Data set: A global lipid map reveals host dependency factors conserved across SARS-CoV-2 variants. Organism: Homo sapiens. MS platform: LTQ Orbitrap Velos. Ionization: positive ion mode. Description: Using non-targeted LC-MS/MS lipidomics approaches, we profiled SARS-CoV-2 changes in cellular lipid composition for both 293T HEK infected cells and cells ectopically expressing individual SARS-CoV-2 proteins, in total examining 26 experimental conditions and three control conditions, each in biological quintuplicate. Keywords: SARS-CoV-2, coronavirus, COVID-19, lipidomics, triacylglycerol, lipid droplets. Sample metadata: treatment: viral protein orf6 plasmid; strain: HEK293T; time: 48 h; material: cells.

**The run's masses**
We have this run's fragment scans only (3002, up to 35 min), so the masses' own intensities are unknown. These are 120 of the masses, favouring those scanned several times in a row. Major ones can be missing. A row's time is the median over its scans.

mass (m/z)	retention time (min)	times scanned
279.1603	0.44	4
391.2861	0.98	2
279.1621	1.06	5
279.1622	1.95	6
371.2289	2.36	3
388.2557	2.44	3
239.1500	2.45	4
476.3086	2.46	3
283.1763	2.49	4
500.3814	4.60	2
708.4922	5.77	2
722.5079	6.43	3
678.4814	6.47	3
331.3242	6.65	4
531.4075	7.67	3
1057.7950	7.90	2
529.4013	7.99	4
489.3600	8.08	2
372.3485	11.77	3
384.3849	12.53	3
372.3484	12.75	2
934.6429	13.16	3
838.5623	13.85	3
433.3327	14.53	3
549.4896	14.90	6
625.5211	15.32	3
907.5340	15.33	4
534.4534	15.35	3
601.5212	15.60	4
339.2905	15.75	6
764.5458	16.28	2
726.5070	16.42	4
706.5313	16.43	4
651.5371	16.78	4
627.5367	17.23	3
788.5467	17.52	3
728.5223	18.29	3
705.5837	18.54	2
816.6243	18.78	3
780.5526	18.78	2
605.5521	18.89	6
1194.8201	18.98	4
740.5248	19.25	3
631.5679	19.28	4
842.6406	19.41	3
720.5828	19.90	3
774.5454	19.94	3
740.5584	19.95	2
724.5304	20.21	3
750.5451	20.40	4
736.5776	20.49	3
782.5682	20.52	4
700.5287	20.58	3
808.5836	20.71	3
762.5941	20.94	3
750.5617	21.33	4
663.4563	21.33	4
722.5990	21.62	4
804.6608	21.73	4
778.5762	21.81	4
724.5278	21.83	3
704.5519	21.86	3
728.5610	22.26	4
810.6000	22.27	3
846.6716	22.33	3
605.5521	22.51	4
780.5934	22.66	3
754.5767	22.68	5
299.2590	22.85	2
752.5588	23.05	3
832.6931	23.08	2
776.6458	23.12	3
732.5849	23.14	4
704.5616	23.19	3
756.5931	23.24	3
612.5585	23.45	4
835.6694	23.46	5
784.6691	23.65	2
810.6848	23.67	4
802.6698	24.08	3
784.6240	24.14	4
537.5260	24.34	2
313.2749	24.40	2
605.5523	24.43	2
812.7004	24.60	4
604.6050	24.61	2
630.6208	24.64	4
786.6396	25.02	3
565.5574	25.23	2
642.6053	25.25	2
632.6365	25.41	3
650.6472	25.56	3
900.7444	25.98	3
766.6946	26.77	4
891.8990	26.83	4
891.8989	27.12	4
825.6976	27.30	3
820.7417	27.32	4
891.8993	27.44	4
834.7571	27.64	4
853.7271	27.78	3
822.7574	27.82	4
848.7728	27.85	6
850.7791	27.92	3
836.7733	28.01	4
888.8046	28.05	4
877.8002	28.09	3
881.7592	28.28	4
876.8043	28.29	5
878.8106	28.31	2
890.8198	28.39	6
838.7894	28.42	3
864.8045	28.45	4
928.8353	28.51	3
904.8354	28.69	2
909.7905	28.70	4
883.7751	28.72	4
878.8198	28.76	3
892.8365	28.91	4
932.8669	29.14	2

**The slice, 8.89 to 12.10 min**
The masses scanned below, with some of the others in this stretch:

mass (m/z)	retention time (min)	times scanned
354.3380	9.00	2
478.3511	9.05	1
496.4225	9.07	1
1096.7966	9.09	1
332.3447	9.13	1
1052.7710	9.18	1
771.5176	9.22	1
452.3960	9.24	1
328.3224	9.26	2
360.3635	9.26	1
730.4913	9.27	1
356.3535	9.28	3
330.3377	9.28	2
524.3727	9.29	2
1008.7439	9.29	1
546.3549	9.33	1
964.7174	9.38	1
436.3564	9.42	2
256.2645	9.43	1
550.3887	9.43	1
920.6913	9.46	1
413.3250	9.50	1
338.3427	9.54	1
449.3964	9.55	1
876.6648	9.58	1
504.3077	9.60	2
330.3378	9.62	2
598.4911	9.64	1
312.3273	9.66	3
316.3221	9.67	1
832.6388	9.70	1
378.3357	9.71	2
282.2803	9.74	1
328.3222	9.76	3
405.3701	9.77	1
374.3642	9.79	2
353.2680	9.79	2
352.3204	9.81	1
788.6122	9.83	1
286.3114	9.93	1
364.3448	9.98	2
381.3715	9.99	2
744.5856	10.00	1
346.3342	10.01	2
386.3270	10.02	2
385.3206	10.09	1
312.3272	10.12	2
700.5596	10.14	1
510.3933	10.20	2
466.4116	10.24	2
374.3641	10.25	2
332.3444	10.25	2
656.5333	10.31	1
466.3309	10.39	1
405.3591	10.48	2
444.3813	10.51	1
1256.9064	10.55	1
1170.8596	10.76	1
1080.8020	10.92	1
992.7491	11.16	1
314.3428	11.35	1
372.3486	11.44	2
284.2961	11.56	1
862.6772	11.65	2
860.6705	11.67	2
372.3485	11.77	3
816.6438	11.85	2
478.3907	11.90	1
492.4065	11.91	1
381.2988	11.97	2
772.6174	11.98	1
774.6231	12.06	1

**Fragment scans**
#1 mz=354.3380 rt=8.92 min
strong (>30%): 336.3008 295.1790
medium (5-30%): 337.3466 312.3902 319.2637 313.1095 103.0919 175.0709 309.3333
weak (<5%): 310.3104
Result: Ion formula probably C22H44NO2+. Much of the strong signal is not assigned to this ion.

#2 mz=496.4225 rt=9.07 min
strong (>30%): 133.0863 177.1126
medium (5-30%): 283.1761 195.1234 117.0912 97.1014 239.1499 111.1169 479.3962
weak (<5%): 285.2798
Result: [M+NH4]+ of C26H54O7; a weak lead is 3,6,9,12,15,18-Hexaoxadotriacontan-1-ol, CCCCCCCCCCCCCCOCCOCCOCCOCCOCCOCCO or something close to it. Estimated probability 0.50. Class: Organooxygen compounds.
Chance of each structure for C26H54O7 [M+NH4]+: 3,6,9,12,15,18-Hexaoxadotriacontan-1-ol, CCCCCCCCCCCCCCOCCOCCOCCOCCOCCOCCO (41%); CCCCCCCCCCCCC(C)OCCOCCOCCOCCOCCOCCO (in silico) (7%); not listed (52%)
Annotated peaks: 97.1014: C7H13+; 111.1169: C8H15+; 117.0912: C6H13O2+; 195.1234: C8H19O5+; 239.1499: C10H23O6+; 283.1761: C12H27O7+; 479.3962: C26H55O7+ (NH3 lost)

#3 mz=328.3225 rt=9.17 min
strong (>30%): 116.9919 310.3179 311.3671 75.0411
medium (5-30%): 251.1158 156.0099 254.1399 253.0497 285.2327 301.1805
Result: Ion formula probably C20H42NO2+. Much of the strong signal is not assigned to this ion.

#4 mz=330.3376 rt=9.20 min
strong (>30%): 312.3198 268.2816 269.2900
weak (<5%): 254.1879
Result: Ion formula probably C20H44NO2+. Much of the strong signal is not assigned to this ion.

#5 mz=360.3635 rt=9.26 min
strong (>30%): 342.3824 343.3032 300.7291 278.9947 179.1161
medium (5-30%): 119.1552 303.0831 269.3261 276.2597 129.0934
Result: Ion formula probably C25H46N+. Much of the strong signal is not assigned to this ion.

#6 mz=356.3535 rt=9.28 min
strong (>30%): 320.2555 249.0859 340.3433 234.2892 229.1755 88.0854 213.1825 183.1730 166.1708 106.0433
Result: Composition C22H46NO2+; not identified further. Much of the strong signal is not assigned to this ion.

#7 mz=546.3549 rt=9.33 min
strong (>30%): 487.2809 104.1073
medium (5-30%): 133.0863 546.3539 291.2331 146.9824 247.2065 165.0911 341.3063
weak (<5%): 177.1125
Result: Tentatively the lipid LPC 18:0 (C26H54NO7P, [M+Na]+). Estimated probability 0.70.
Annotated peaks: 104.1073: C5H14NO+; 146.9824: C2H5NaO4P+; 165.0911: C10H13O2+; 247.2065: C17H27O+; 291.2331: C19H31O2+; 341.3063: C21H41O3+; 487.2809: C23H45NaO7P+ (C3H9N lost); 546.3539: precursor

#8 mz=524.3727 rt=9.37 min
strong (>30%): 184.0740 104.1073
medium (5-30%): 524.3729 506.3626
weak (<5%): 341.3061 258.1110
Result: Comes out with scan 7, and together they fit one molecule, C26H54NO7P, as [M+Na]+ there and [M+H]+ here. Fragments are those of a lysophosphatidylcholine. Mass fits LPC 18:0, C26H54NO7P, as [M+H]+.
Annotated peaks: 104.1073: C5H14NO+; 184.0740: C5H15NO4P+; 506.3626: C26H53NO6P+ (H2O lost); 524.3729: precursor

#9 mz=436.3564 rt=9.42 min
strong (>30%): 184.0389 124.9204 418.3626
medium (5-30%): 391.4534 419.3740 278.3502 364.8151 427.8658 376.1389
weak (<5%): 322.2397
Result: Composition C23H51NO4P+; not identified further. This scan alone may not settle the call. Much of the strong signal is not assigned to this ion.

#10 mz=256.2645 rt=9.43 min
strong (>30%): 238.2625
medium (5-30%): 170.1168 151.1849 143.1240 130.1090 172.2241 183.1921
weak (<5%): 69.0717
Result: Ion formula probably C16H34NO+. Much of the strong signal is not assigned to this ion.

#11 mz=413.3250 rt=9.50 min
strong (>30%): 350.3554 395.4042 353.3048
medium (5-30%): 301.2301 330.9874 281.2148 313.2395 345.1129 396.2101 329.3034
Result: Composition C22H46NaO5+; not identified further. Another ion of the same compound would help confirm this. Much of the strong signal is not assigned to this ion.

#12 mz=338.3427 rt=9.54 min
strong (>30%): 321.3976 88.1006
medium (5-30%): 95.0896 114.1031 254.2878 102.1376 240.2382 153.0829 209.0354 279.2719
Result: Composition C22H44NO+; not identified further. This scan alone may not settle the call. Much of the strong signal is not assigned to this ion.

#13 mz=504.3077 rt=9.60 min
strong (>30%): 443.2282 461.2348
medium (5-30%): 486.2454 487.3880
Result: Ion formula probably C23H48NNaO7P+. This scan alone may not settle the call. Much of the strong signal is not assigned to this ion.

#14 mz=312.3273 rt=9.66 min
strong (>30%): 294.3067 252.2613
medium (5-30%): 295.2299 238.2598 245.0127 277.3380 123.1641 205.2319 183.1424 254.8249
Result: Ion formula probably C20H42NO+. This scan alone may not settle the call. Much of the strong signal is not assigned to this ion.

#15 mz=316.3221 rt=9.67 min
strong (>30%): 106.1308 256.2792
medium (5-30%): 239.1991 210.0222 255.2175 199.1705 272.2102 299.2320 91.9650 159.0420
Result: Ion formula probably C19H42NO2+. Much of the strong signal is not assigned to this ion.

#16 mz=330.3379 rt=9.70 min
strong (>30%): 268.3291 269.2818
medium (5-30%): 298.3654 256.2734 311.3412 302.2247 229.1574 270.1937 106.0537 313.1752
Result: Ion formula probably C20H44NO2+. Much of the strong signal is not assigned to this ion.

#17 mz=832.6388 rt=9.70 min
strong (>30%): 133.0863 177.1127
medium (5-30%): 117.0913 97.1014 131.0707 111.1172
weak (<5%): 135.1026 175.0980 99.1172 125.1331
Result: [M+NH4]+ of C42H86O14; a weak lead is CCCCCCCCCCCCCCCCOCCOCCOCCOCCOCCOCCOCCOCCOCCOCCOCCOCCOCCO or something close to it. Estimated probability 0.56. Class: Organooxygen compounds.
Annotated peaks: 97.1014: C7H13+; 111.1172: C8H15+; 117.0913: C6H13O2+; 131.0707: C6H11O3+; 133.0863: C6H13O3+; 177.1127: C8H17O4+

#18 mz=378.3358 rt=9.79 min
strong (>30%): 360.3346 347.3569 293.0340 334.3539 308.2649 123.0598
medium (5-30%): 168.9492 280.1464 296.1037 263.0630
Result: Composition C22H45NNaO2+; not identified further. Another ion of the same compound would help confirm this. Much of the strong signal is not assigned to this ion.

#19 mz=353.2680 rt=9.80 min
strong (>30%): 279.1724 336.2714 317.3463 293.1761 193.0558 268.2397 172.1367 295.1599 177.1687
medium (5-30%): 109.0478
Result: No confident match or formula.

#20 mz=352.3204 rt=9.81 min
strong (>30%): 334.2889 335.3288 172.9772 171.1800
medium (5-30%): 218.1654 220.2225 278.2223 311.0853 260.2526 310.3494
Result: Ion formula probably C20H43NNaO2+. Another ion of the same compound would help confirm this. Much of the strong signal is not assigned to this ion.

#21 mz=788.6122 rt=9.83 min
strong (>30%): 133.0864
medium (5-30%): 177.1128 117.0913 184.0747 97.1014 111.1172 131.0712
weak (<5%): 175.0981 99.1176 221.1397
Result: [M+NH4]+ of C40H82O13; a weak lead is CCCCCCCCCCCCCCCCOCCOCCOCCOCCOCCOCCOCCOCCOCCOCCOCCOCCO or something close to it. Estimated probability 0.56.
Annotated peaks: 97.1014: C7H13+; 99.1176: C7H15+; 111.1172: C8H15+; 117.0913: C6H13O2+; 131.0712: C6H11O3+; 133.0864: C6H13O3+; 175.0981: C8H15O4+; 177.1128: C8H17O4+

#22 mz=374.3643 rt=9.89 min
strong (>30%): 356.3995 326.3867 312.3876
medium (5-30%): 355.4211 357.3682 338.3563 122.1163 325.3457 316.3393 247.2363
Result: Ion formula probably C22H48NO3+. This scan alone may not settle the call. Much of the strong signal is not assigned to this ion.

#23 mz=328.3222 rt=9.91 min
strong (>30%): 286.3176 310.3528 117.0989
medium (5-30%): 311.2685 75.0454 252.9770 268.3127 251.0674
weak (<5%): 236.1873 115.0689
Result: Ion formula probably C20H42NO2+. Much of the strong signal is not assigned to this ion.

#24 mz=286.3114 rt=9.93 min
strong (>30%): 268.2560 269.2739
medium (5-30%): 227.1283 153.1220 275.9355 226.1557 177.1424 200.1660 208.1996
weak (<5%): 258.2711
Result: Ion formula probably C18H40NO+. This scan alone may not settle the call. Much of the strong signal is not assigned to this ion.

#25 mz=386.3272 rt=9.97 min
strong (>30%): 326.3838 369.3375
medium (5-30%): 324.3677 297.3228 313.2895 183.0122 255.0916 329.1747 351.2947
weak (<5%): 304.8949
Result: Ion formula probably C22H44NO4+. Much of the strong signal is not assigned to this ion.

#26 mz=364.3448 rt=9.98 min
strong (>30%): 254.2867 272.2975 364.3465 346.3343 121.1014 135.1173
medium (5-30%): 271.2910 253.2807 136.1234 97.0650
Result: Mass differences fit H2O to 346.3343. Small ions: 135.1173 C10H15+, 121.1014 C9H13+, 97.0650 C6H9O+.

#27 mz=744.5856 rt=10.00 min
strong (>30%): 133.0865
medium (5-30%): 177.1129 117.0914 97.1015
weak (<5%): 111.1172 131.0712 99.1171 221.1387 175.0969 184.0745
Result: [M+NH4]+ of C38H78O12; a weak lead is CCCCCCCCCCCCCCCCOCCOCCOCCOCCOCCOCCOCCOCCOCCOCCOCCO or something close to it. Estimated probability 0.62. Class: Organooxygen compounds.
Annotated peaks: 97.1015: C7H13+; 111.1172: C8H15+; 117.0914: C6H13O2+; 131.0712: C6H11O3+; 133.0865: C6H13O3+; 177.1129: C8H17O4+

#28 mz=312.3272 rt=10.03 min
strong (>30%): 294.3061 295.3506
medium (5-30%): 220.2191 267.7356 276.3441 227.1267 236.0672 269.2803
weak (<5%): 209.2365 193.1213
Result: Ion formula probably C20H42NO+. This scan alone may not settle the call. Much of the strong signal is not assigned to this ion.

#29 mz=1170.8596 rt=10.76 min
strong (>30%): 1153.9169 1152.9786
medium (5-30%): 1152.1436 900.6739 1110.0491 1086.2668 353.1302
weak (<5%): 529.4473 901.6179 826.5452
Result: Ion formula probably C58H122NO21+. The selected precursor is its M+2 isotope peak.

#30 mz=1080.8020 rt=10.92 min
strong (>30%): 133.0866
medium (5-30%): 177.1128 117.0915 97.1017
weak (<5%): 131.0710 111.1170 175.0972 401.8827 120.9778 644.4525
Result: C54H114NO19+; most likely C54H110O19 as [M+NH4]+. No structure assigned. Estimated probability 0.87. Class: Organooxygen compounds.
Chance of each structure for C54H110O19 [M+NH4]+: CCCCCCCCCCCCCCCCCCOCCOCCOCCOCCOCCOCCOCCOCCOCCOCCOCCOCCOCCOCCOCCOCCOCCOCCO (50%); not listed (50%)
Annotated peaks: 97.1017: C7H13+; 111.1170: C8H15+; 117.0915: C6H13O2+; 131.0710: C6H11O3+; 133.0866: C6H13O3+; 175.0972: C8H15O4+; 177.1128: C8H17O4+

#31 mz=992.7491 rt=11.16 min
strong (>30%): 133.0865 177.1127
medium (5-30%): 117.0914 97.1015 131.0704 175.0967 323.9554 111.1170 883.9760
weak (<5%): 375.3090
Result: C50H106NO17+; most likely C50H102O17 as [M+NH4]+. No structure assigned. Estimated probability 0.87.
Chance of each structure for C50H102O17 [M+NH4]+: CCCCCCCCCCCCCCCCCCOCCOCCOCCOCCOCCOCCOCCOCCOCCOCCOCCOCCOCCOCCOCCOCCO (50%); CC(C)CCCCCCCCCCCCCCCOCCOCCOCCOCCOCCOCCOCCOCCOCCOCCOCCOCCOCCOCCOCCOCCO (5%); not listed (45%)
Annotated peaks: 97.1015: C7H13+; 111.1170: C8H15+; 117.0914: C6H13O2+; 131.0704: C6H11O3+; 133.0865: C6H13O3+; 175.0967: C8H15O4+; 177.1127: C8H17O4+

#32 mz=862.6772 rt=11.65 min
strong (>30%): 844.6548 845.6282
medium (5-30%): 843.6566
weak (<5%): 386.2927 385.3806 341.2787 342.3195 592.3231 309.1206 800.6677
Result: Ion formula probably C44H94NO14+. The selected precursor is its M+2 isotope peak.

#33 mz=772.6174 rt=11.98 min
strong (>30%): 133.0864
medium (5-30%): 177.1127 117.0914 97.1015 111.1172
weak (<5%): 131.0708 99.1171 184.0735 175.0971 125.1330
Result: [M+NH4]+ of C40H82O12; a weak lead is CCCCCCCCCCCCCCCCCCOCCOCCOCCOCCOCCOCCOCCOCCOCCOCCOCCO or something close to it. Estimated probability 0.60. Class: Organooxygen compounds.
Annotated peaks: 97.1015: C7H13+; 99.1171: C7H15+; 111.1172: C8H15+; 117.0914: C6H13O2+; 131.0708: C6H11O3+; 133.0864: C6H13O3+; 177.1127: C8H17O4+

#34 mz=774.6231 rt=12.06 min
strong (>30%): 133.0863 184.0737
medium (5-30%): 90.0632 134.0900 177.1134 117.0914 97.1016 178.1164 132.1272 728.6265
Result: Small ions: 133.0863 C6H13O3+, 117.0914 C6H13O2+, 97.1016 C7H13+. Commonly read as 133.0863 (polyethylene glycol unit), though other structures fit.

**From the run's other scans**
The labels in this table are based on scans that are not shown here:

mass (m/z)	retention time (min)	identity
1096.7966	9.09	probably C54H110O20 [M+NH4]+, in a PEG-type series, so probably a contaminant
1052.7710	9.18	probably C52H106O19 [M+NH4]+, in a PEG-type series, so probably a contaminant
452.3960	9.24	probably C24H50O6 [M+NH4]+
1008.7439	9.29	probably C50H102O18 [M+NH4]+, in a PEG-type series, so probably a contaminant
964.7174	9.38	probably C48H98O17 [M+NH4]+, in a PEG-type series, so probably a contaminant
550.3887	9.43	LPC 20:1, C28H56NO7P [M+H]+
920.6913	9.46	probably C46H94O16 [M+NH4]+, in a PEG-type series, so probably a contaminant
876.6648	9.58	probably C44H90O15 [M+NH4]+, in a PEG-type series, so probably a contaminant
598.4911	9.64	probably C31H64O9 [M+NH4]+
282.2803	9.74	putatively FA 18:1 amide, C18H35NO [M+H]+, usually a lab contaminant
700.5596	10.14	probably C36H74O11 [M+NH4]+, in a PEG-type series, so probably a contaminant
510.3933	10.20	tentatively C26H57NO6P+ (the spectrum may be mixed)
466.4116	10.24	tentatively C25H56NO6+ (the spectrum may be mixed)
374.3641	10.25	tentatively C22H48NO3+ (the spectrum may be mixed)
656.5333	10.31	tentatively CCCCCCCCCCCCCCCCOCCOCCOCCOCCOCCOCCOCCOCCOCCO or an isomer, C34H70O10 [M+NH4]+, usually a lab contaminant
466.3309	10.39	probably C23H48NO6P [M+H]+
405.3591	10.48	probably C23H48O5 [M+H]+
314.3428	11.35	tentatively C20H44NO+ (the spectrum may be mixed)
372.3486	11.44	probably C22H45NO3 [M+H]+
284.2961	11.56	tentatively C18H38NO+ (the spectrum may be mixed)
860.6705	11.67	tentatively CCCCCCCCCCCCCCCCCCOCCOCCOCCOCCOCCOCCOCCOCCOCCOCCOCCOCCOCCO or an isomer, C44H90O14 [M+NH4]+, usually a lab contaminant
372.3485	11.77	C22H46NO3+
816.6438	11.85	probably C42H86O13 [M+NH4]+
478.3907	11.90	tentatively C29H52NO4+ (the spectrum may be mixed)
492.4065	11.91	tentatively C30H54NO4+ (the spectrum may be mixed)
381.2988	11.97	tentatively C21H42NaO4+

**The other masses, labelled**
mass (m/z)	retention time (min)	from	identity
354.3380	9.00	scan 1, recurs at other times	tentatively C22H44NO2+ (the spectrum may be mixed) (perhaps background, or a peak's tail)
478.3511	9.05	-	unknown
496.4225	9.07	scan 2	tentatively 3,6,9,12,15,18-Hexaoxadotriacontan-1-ol or an isomer, C26H54O7 [M+NH4]+, usually a lab contaminant
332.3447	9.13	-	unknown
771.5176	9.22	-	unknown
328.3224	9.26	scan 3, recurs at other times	tentatively C20H42NO2+ (the spectrum may be mixed) (perhaps background, or a peak's tail)
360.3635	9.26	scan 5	tentatively C25H46N+ (the spectrum may be mixed)
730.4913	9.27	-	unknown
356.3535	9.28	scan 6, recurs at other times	probably C22H46NO2+ (the spectrum may be mixed) (perhaps background, or a peak's tail)
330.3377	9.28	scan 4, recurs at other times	tentatively C20H44NO2+ (the spectrum may be mixed) (perhaps background, or a peak's tail)
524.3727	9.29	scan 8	LPC 18:0, C26H54NO7P [M+H]+
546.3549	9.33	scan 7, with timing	probably [M+Na]+ of the molecule that gives 524.3727 (LPC 18:0)
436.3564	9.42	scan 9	probably C23H51NO4P+ (the spectrum may be mixed)
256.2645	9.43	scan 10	tentatively C16H34NO+ (the spectrum may be mixed)
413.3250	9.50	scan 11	probably C22H46NaO5+ (the spectrum may be mixed)
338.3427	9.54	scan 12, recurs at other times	probably C22H44NO+ (the spectrum may be mixed) (perhaps background, or a peak's tail)
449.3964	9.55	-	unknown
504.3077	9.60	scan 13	tentatively C23H48NNaO7P+ (the spectrum may be mixed)
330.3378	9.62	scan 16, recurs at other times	tentatively C20H44NO2+ (the spectrum may be mixed) (perhaps background, or a peak's tail)
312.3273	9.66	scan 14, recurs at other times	tentatively C20H42NO+ (the spectrum may be mixed) (perhaps background, or a peak's tail)
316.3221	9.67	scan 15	tentatively C19H42NO2+ (the spectrum may be mixed)
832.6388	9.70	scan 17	tentatively CCCCCCCCCCCCCCCCOCCOCCOCCOCCOCCOCCOCCOCCOCCOCCOCCOCCOCCO or an isomer, C42H86O14 [M+NH4]+, usually a lab contaminant
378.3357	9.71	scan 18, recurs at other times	probably C22H45NNaO2+ (the spectrum may be mixed) (perhaps background, or a peak's tail)
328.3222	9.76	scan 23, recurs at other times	tentatively C20H42NO2+ (the spectrum may be mixed) (perhaps background, or a peak's tail)
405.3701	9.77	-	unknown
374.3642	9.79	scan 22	tentatively C22H48NO3+ (the spectrum may be mixed)
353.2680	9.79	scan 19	unknown
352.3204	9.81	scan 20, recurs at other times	tentatively C20H43NNaO2+ (the spectrum may be mixed) (perhaps background, or a peak's tail)
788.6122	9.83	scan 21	tentatively CCCCCCCCCCCCCCCCOCCOCCOCCOCCOCCOCCOCCOCCOCCOCCOCCOCCO or an isomer, C40H82O13 [M+NH4]+, usually a lab contaminant
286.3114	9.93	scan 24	tentatively C18H40NO+ (the spectrum may be mixed)
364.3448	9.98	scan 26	unknown
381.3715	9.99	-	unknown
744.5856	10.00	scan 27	tentatively CCCCCCCCCCCCCCCCOCCOCCOCCOCCOCCOCCOCCOCCOCCOCCOCCO or an isomer, C38H78O12 [M+NH4]+, usually a lab contaminant
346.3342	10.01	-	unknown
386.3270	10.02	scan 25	tentatively C22H44NO4+ (the spectrum may be mixed)
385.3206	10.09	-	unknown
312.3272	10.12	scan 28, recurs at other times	tentatively C20H42NO+ (the spectrum may be mixed) (perhaps background, or a peak's tail)
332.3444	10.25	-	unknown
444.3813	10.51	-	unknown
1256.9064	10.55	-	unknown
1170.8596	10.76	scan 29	perhaps an isotope peak of C58H122NO21+
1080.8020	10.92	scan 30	probably C54H110O19 [M+NH4]+
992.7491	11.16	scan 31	probably C50H102O17 [M+NH4]+
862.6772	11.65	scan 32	perhaps an isotope peak of C44H94NO14+
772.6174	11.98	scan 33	tentatively CCCCCCCCCCCCCCCCCCOCCOCCOCCOCCOCCOCCOCCOCCOCCOCCOCCO or an isomer, C40H82O12 [M+NH4]+, usually a lab contaminant
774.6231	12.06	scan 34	unknown

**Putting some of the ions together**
- At 9.29 min, 2 masses probably come from one molecule, LPC 18:0 (C26H54NO7P): 524.3727 [M+H]+ and 546.3549 [M+Na]+.